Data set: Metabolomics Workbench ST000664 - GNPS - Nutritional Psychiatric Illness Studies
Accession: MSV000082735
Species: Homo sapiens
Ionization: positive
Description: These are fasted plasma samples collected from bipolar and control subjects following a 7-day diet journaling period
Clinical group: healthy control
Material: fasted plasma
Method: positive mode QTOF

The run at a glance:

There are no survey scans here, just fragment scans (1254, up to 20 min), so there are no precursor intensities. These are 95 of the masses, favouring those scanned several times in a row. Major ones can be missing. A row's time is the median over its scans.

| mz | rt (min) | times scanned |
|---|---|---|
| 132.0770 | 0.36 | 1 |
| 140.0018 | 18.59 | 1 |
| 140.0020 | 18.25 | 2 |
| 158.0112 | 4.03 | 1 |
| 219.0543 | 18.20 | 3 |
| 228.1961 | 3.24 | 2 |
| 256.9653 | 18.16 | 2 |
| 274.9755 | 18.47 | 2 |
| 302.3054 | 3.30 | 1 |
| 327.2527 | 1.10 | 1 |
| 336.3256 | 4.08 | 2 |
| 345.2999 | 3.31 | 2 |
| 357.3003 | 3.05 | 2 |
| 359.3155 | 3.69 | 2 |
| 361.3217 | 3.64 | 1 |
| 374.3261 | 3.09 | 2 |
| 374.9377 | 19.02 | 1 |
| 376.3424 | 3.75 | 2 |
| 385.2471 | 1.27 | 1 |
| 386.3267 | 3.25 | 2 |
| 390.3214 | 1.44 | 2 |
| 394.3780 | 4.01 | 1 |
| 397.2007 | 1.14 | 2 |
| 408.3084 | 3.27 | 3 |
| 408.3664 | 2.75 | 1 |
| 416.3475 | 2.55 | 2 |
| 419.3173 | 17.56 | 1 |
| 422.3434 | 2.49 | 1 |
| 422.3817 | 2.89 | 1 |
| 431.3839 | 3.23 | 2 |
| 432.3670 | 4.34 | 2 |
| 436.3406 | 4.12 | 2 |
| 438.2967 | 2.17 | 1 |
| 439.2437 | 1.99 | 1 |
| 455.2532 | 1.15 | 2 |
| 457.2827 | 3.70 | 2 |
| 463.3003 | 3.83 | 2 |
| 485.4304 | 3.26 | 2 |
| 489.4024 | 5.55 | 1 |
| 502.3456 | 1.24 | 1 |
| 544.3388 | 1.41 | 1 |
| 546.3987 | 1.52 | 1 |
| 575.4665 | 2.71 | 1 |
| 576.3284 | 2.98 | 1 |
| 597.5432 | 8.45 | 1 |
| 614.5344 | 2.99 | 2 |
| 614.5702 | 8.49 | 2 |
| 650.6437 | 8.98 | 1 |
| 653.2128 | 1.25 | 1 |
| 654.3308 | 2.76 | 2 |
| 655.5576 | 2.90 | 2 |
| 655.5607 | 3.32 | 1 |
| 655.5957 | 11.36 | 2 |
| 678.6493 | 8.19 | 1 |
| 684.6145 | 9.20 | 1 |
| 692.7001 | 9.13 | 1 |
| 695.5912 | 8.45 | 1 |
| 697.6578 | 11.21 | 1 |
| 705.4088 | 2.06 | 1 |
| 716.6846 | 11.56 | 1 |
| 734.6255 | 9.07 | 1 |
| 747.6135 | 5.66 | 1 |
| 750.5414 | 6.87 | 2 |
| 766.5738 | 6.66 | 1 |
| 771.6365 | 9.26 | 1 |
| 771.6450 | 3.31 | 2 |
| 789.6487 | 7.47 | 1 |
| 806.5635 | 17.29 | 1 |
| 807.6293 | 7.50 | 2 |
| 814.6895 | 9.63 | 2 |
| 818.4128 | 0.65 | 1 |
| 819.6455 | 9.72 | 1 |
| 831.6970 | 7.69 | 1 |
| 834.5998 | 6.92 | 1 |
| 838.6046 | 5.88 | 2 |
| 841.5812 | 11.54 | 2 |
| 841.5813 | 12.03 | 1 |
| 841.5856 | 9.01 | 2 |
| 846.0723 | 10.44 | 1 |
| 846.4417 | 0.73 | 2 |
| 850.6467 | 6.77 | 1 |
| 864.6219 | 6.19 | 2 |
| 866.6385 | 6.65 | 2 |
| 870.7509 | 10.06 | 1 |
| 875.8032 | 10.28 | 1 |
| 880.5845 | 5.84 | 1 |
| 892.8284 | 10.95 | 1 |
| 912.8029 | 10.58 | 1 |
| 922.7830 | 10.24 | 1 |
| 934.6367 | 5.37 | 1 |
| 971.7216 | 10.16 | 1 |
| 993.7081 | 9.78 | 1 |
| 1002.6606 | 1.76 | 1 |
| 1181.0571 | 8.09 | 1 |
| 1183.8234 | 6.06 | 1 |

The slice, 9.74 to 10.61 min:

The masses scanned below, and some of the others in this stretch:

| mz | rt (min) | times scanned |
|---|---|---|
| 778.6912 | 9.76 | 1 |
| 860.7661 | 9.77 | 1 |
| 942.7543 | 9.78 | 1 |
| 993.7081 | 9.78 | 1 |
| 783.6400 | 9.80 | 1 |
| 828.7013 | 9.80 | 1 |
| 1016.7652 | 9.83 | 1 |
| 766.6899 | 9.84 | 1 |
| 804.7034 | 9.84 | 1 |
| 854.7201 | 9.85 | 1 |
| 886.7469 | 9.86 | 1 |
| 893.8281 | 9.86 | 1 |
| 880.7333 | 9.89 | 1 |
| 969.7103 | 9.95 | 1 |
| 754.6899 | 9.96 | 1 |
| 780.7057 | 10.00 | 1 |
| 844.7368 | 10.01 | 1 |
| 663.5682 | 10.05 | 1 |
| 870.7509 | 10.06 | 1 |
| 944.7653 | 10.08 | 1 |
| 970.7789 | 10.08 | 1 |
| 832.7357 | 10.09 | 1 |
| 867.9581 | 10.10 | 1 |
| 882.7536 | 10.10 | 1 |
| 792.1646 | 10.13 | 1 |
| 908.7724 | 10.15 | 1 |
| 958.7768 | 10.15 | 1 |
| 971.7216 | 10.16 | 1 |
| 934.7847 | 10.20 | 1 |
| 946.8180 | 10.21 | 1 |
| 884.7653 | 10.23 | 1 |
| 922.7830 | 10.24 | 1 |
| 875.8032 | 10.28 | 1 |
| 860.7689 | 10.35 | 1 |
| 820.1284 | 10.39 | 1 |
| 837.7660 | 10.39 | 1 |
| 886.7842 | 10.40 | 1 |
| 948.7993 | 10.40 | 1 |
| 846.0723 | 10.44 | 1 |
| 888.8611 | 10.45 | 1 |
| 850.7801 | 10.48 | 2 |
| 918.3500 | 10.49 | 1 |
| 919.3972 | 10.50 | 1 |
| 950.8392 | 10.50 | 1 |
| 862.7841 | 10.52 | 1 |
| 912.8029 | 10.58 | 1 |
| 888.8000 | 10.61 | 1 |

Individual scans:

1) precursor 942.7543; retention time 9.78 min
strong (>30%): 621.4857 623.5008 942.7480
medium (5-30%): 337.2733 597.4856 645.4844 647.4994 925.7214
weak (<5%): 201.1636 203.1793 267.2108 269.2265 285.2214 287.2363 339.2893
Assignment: Ion formula C61H100NO6+; adduct and structure open. (p = 1.00). Class: Glycerolipids.
Peaks:
- 201.1636: C15H21+
- 203.1793: C15H23+
- 267.2108: C20H27+
- 269.2265: C20H29+
- 285.2214: C20H29O+
- 287.2363: C20H31O+
- 337.2733: C21H37O3+
- 339.2893: C21H39O3+
- 597.4856: C39H65O4+
- 621.4857: C41H65O4+
- 623.5008: C41H67O4+
- 645.4844: C43H65O4+
- 942.7480: C61H100NO6+ precursor

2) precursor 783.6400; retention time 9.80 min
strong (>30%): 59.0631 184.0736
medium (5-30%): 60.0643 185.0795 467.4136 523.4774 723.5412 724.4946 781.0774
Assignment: Level 3: SM 40:3;O2 | C45H87N2O6P | [M+H]+.
Peaks:
- 184.0736: C5H15NO4P+

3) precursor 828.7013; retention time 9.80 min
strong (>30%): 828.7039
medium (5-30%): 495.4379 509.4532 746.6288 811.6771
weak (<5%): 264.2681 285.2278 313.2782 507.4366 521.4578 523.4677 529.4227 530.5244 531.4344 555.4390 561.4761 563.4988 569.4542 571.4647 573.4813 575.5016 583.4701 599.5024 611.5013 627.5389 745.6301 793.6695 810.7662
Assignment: Ion formula probably C52H94NO6+. (p = 0.74).
Peaks:
- 264.2681: C18H34N+
- 313.2782: C22H35N+•
- 495.4379: C31H59O4+
- 521.4578: C33H61O4+
- 529.4227: C34H57O4+
- 555.4390: C36H59O4+
- 569.4542: C37H61O4+
- 575.5016: C37H67O4+
- 583.4701: C38H63O4+
- 599.5024: C39H67O4+
- 611.5013: C40H67O4+
- 745.6301: C47H85O6+ (C5H9N lost)
- 746.6288: C46H84NO6+ (C6H10 lost)
- 793.6695: C52H89O5+ (H2O + NH3 lost)
- 811.6771: C52H91O6+ (NH3 lost)
- 828.7039: C52H94NO6+ precursor

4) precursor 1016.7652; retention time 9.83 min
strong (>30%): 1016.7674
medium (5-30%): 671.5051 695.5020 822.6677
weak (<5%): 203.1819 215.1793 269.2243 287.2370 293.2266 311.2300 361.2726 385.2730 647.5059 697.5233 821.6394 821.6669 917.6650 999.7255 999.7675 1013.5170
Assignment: Ion formula probably C67H102NO6+. The call may need more than this one scan. (p = 0.70).
Peaks:
- 215.1793: C16H23+
- 287.2370: C20H31O+
- 293.2266: C22H29+
- 361.2726: C23H37O3+
- 385.2730: C25H37O3+
- 647.5059: C43H67O4+
- 671.5051: C45H67O4+
- 695.5020: C47H67O4+
- 821.6394: C56H85O4+
- 821.6669: C53H89O6+
- 822.6677: C60H86O+•
- 917.6650: C61H89O6+ (C6H13N lost)
- 999.7675: C67H101NO5+•
- 1016.7674: C67H102NO6+ precursor

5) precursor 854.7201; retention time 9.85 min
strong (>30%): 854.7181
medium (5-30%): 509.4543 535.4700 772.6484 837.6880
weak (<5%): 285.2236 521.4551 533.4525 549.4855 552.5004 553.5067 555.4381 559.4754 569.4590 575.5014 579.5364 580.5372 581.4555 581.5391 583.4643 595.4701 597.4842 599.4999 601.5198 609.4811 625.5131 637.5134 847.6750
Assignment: Ion formula C54H96NO6+; adduct and structure open. (p = 0.95). Class: Glycerolipids.
Peaks:
- 509.4543: C32H61O4+
- 521.4551: C33H61O4+
- 535.4700: C34H63O4+
- 549.4855: C35H65O4+
- 552.5004: C34H66NO4+
- 555.4381: C36H59O4+
- 559.4754: C36H63O4+
- 569.4590: C37H61O4+
- 575.5014: C37H67O4+
- 579.5364: C37H71O4+
- 581.4555: C38H61O4+
- 595.4701: C39H63O4+
- 597.4842: C39H65O4+
- 599.4999: C39H67O4+
- 601.5198: C39H69O4+
- 772.6484: C48H86NO6+ (C6H10 lost)
- 854.7181: C54H96NO6+ precursor

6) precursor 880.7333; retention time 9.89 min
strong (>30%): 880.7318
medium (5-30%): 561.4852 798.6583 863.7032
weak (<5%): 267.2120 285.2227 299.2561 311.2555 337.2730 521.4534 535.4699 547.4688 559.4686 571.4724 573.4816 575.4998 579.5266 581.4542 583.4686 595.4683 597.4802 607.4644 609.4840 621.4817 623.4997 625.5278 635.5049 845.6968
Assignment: Precursor ion composition C56H98NO6+; no structure assigned.
Peaks:
- 267.2120: C20H27+
- 285.2227: C20H29O+
- 337.2730: C21H37O3+
- 521.4534: C33H61O4+
- 535.4699: C34H63O4+
- 547.4688: C35H63O4+
- 561.4852: C36H65O4+
- 571.4724: C37H63O4+
- 581.4542: C38H61O4+
- 623.4997: C41H67O4+
- 635.5049: C42H67O4+
- 798.6583: C50H88NO6+ (C6H10 lost)
- 845.6968: C56H93O5+ (H2O + NH3 lost)
- 880.7318: C56H98NO6+ precursor

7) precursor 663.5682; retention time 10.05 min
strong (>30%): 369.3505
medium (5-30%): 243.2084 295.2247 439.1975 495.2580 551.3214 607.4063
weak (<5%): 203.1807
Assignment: Ion C45H75O3+, likely [M+H]+ of C45H74O3; structure open. (p = 0.91). Class: Steroids and steroid derivatives.
Peaks:
- 203.1807: C15H23+
- 369.3505: C27H45+

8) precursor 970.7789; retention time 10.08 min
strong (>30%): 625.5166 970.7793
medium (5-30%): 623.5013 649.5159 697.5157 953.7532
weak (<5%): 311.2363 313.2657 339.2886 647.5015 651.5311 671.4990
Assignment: Level 3: TG 60:11 | C63H100O6 | [M+NH4]+. Only the total of carbons and double bonds is known.
Peaks:
- 311.2363: C22H31O+
- 339.2886: C21H39O3+
- 623.5013: C41H67O4+
- 625.5166: C41H69O4+
- 647.5015: C43H67O4+
- 649.5159: C43H69O4+
- 651.5311: C43H71O4+
- 697.5157: C47H69O4+
- 970.7793: C63H104NO6+ precursor

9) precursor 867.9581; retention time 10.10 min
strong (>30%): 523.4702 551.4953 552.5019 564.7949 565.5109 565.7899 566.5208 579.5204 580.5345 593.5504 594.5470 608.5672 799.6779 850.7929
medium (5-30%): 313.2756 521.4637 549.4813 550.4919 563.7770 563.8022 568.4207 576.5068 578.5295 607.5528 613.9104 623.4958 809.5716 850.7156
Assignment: Formula: undetermined. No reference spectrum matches.

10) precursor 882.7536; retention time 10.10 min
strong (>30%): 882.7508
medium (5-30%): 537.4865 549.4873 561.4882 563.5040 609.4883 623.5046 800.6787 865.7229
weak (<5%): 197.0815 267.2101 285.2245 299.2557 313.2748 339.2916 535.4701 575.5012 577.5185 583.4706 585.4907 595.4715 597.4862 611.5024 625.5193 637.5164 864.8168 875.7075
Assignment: Ion formula C56H100NO6+; adduct and structure open. (p = 0.97). Class: Glycerolipids.
Peaks:
- 197.0815: C10H13O4+
- 267.2101: C20H27+
- 313.2748: C19H37O3+
- 535.4701: C34H63O4+
- 537.4865: C34H65O4+
- 549.4873: C35H65O4+
- 561.4882: C36H65O4+
- 563.5040: C36H67O4+
- 575.5012: C37H67O4+
- 577.5185: C37H69O4+
- 583.4706: C38H63O4+
- 585.4907: C38H65O4+
- 595.4715: C39H63O4+
- 597.4862: C39H65O4+
- 609.4883: C40H65O4+
- 611.5024: C40H67O4+
- 623.5046: C41H67O4+
- 625.5193: C41H69O4+
- 637.5164: C42H69O4+
- 800.6787: C50H90NO6+ (C6H10 lost)
- 865.7229: C56H97O6+ (NH3 lost)
- 882.7508: C56H100NO6+ precursor

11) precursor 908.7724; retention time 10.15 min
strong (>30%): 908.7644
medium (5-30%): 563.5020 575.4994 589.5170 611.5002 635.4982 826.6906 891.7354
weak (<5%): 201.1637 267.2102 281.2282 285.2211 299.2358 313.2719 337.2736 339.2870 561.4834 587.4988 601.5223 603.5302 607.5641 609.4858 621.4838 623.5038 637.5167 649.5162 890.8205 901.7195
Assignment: Ion formula C58H102NO6+; adduct and structure open. (p = 0.98). Class: Glycerolipids.
Peaks:
- 201.1637: C15H21+
- 267.2102: C20H27+
- 281.2282: C21H29+
- 285.2211: C20H29O+
- 299.2358: C21H31O+
- 313.2719: C19H37O3+
- 337.2736: C21H37O3+
- 563.5020: C36H67O4+
- 589.5170: C38H69O4+
- 607.5641: C39H75O4+
- 609.4858: C40H65O4+
- 611.5002: C40H67O4+
- 623.5038: C41H67O4+
- 637.5167: C42H69O4+
- 649.5162: C43H69O4+
- 826.6906: C52H92NO6+ (C6H10 lost)
- 908.7644: C58H102NO6+ precursor

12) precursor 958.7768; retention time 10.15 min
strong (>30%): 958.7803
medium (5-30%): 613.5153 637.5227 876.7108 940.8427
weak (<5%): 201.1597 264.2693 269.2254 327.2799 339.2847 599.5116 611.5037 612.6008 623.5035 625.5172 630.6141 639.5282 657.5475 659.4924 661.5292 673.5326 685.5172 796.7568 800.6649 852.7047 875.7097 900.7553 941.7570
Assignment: Ion formula probably C62H104NO6+. This scan alone may not settle the call. (p = 0.74).
Peaks:
- 264.2693: C18H34N+
- 269.2254: C20H29+
- 611.5037: C40H67O4+
- 623.5035: C41H67O4+
- 625.5172: C41H69O4+
- 657.5475: C42H73O5+
- 685.5172: C46H69O4+
- 796.7568: C53H98NO3+
- 800.6649: C54H88O4+•
- 852.7047: C54H94NO6+
- 875.7097: C57H95O6+ (C5H9N lost)
- 876.7108: C56H94NO6+ (C6H10 lost)
- 941.7570: C62H101O6+ (NH3 lost)
- 958.7803: C62H104NO6+ precursor

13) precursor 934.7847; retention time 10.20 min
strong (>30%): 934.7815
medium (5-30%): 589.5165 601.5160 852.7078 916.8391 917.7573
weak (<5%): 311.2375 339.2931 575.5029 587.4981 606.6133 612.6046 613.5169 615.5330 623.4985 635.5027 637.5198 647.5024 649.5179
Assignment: Ion formula C60H104NO6+; adduct and structure open. (p = 0.99). Class: Glycerolipids.
Peaks:
- 311.2375: C22H31O+
- 575.5029: C37H67O4+
- 589.5165: C38H69O4+
- 601.5160: C39H69O4+
- 613.5169: C40H69O4+
- 615.5330: C40H71O4+
- 635.5027: C42H67O4+
- 637.5198: C42H69O4+
- 647.5024: C43H67O4+
- 649.5179: C43H69O4+
- 852.7078: C54H94NO6+ (C6H10 lost)
- 917.7573: C60H101O6+ (NH3 lost)
- 934.7815: C60H104NO6+ precursor

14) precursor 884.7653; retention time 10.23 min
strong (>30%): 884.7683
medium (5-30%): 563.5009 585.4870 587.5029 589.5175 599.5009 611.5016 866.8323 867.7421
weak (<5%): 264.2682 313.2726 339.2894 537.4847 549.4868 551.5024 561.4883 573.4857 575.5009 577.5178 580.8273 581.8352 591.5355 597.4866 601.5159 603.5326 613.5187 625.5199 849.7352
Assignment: Level 3: TG 53:5 | C56H98O6 | [M+NH4]+.
Peaks:
- 264.2682: C18H34N+
- 313.2726: C19H37O3+
- 339.2894: C21H39O3+
- 537.4847: C34H65O4+
- 549.4868: C35H65O4+
- 551.5024: C35H67O4+
- 561.4883: C36H65O4+
- 563.5009: C36H67O4+
- 573.4857: C37H65O4+
- 575.5009: C37H67O4+
- 577.5178: C37H69O4+
- 585.4870: C38H65O4+
- 587.5029: C38H67O4+
- 589.5175: C38H69O4+
- 591.5355: C38H71O4+
- 597.4866: C39H65O4+
- 599.5009: C39H67O4+
- 601.5159: C39H69O4+
- 603.5326: C39H71O4+
- 611.5016: C40H67O4+
- 613.5187: C40H69O4+
- 625.5199: C41H69O4+
- 849.7352: C56H97O5+ (H2O + NH3 lost)
- 867.7421: C56H99O6+ (NH3 lost)
- 884.7683: C56H102NO6+ precursor

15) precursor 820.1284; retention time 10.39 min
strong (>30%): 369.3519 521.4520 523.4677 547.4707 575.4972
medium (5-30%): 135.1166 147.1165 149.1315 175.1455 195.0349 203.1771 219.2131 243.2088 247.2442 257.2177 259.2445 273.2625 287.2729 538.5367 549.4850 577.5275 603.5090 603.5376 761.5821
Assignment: By mass alone: 147.1165 C11H15+, 135.1166 C10H15+. Formula: undetermined. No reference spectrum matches.

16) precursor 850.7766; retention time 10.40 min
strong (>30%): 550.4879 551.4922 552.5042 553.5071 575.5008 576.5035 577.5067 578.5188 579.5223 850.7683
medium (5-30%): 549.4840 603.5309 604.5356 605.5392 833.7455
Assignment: Ion formula C53H102NO6+; adduct and structure open. (p = 0.94) Class: Glycerolipids. The selected precursor is its M+2 isotope peak.

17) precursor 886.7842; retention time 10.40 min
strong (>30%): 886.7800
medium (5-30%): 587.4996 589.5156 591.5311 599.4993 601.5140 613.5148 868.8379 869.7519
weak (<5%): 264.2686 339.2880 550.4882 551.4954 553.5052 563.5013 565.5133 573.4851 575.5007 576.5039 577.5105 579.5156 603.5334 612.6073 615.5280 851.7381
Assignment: Ion formula probably C56H104NO6+. This scan alone may not settle the call.

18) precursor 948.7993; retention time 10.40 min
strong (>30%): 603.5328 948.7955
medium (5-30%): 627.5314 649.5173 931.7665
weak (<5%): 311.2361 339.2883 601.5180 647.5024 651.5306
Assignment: Ion formula C61H106NO6+; adduct and structure open. (p = 1.00). Class: Glycerolipids.
Peaks:
- 311.2361: C22H31O+
- 339.2883: C21H39O3+
- 601.5180: C39H69O4+
- 603.5328: C39H71O4+
- 627.5314: C41H71O4+
- 647.5024: C43H67O4+
- 649.5173: C43H69O4+
- 948.7955: C61H106NO6+ precursor

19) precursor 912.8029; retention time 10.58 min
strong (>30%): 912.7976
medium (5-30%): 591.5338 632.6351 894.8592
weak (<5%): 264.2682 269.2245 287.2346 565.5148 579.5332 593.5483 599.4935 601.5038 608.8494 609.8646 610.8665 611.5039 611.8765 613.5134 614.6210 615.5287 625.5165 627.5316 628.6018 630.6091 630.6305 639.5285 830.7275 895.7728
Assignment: Ion formula C58H106NO6+; adduct and structure open. (p = 0.99). Class: Glycerolipids.
Peaks:
- 264.2682: C18H34N+
- 579.5332: C37H71O4+
- 591.5338: C38H71O4+
- 593.5483: C38H73O4+
- 599.4935: C38H65NO4+•
- 611.5039: C40H67O4+
- 614.6210: C42H80NO+
- 625.5165: C41H69O4+
- 627.5316: C41H71O4+
- 628.6018: C42H78NO2+
- 630.6091: C46H78+•
- 632.6351: C42H82NO2+
- 830.7275: C52H96NO6+ (C6H10 lost)
- 895.7728: C58H103O6+ (NH3 lost)
- 912.7976: C58H106NO6+ precursor

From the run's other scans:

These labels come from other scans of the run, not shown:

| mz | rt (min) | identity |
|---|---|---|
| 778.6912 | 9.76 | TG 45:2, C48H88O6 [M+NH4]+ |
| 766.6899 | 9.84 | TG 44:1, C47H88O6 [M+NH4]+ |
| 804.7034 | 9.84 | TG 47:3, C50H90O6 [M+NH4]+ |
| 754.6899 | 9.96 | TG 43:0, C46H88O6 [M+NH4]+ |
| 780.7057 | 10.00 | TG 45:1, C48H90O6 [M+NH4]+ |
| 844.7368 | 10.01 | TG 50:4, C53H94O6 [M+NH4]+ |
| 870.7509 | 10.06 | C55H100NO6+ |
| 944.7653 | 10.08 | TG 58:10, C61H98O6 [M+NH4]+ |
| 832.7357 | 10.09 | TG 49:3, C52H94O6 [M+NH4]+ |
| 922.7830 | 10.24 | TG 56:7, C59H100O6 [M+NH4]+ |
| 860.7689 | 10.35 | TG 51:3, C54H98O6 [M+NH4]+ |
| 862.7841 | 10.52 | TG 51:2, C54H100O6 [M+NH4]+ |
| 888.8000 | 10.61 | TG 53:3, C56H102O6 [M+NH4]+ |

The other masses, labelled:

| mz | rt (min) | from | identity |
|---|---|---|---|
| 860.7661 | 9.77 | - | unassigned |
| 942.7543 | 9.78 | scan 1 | C61H100NO6+ |
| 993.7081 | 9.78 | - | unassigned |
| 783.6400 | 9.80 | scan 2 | SM 40:3;O2, C45H87N2O6P [M+H]+ |
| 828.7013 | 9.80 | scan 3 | tentatively C52H94NO6+ |
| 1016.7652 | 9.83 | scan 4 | tentatively C67H102NO6+ |
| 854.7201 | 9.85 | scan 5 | C54H96NO6+ |
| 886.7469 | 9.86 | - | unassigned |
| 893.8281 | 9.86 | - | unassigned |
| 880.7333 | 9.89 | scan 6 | C56H98NO6+ |
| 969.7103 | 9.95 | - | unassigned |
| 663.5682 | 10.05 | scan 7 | probably C45H74O3 [M+H]+ |
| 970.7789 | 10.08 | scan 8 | TG 60:11, C63H100O6 [M+NH4]+ |
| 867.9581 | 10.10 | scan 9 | unassigned |
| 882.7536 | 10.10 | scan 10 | C56H100NO6+ |
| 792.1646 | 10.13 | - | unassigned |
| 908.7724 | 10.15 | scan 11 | C58H102NO6+ |
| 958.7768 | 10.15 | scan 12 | tentatively C62H104NO6+ |
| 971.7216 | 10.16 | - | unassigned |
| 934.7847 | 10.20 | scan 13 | C60H104NO6+ |
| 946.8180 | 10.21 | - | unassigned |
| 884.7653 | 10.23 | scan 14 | TG 53:5, C56H98O6 [M+NH4]+ |
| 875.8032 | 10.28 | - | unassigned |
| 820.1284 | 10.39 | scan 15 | unassigned |
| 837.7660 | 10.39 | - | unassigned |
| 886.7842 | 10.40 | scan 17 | tentatively C56H104NO6+ |
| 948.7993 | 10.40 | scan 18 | C61H106NO6+ |
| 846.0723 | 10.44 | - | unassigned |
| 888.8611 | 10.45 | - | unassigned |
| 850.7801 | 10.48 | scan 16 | perhaps an isotope peak of C53H102NO6+ |
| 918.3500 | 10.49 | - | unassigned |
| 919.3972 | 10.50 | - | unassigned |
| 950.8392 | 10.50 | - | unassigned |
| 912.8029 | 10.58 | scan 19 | C58H106NO6+ |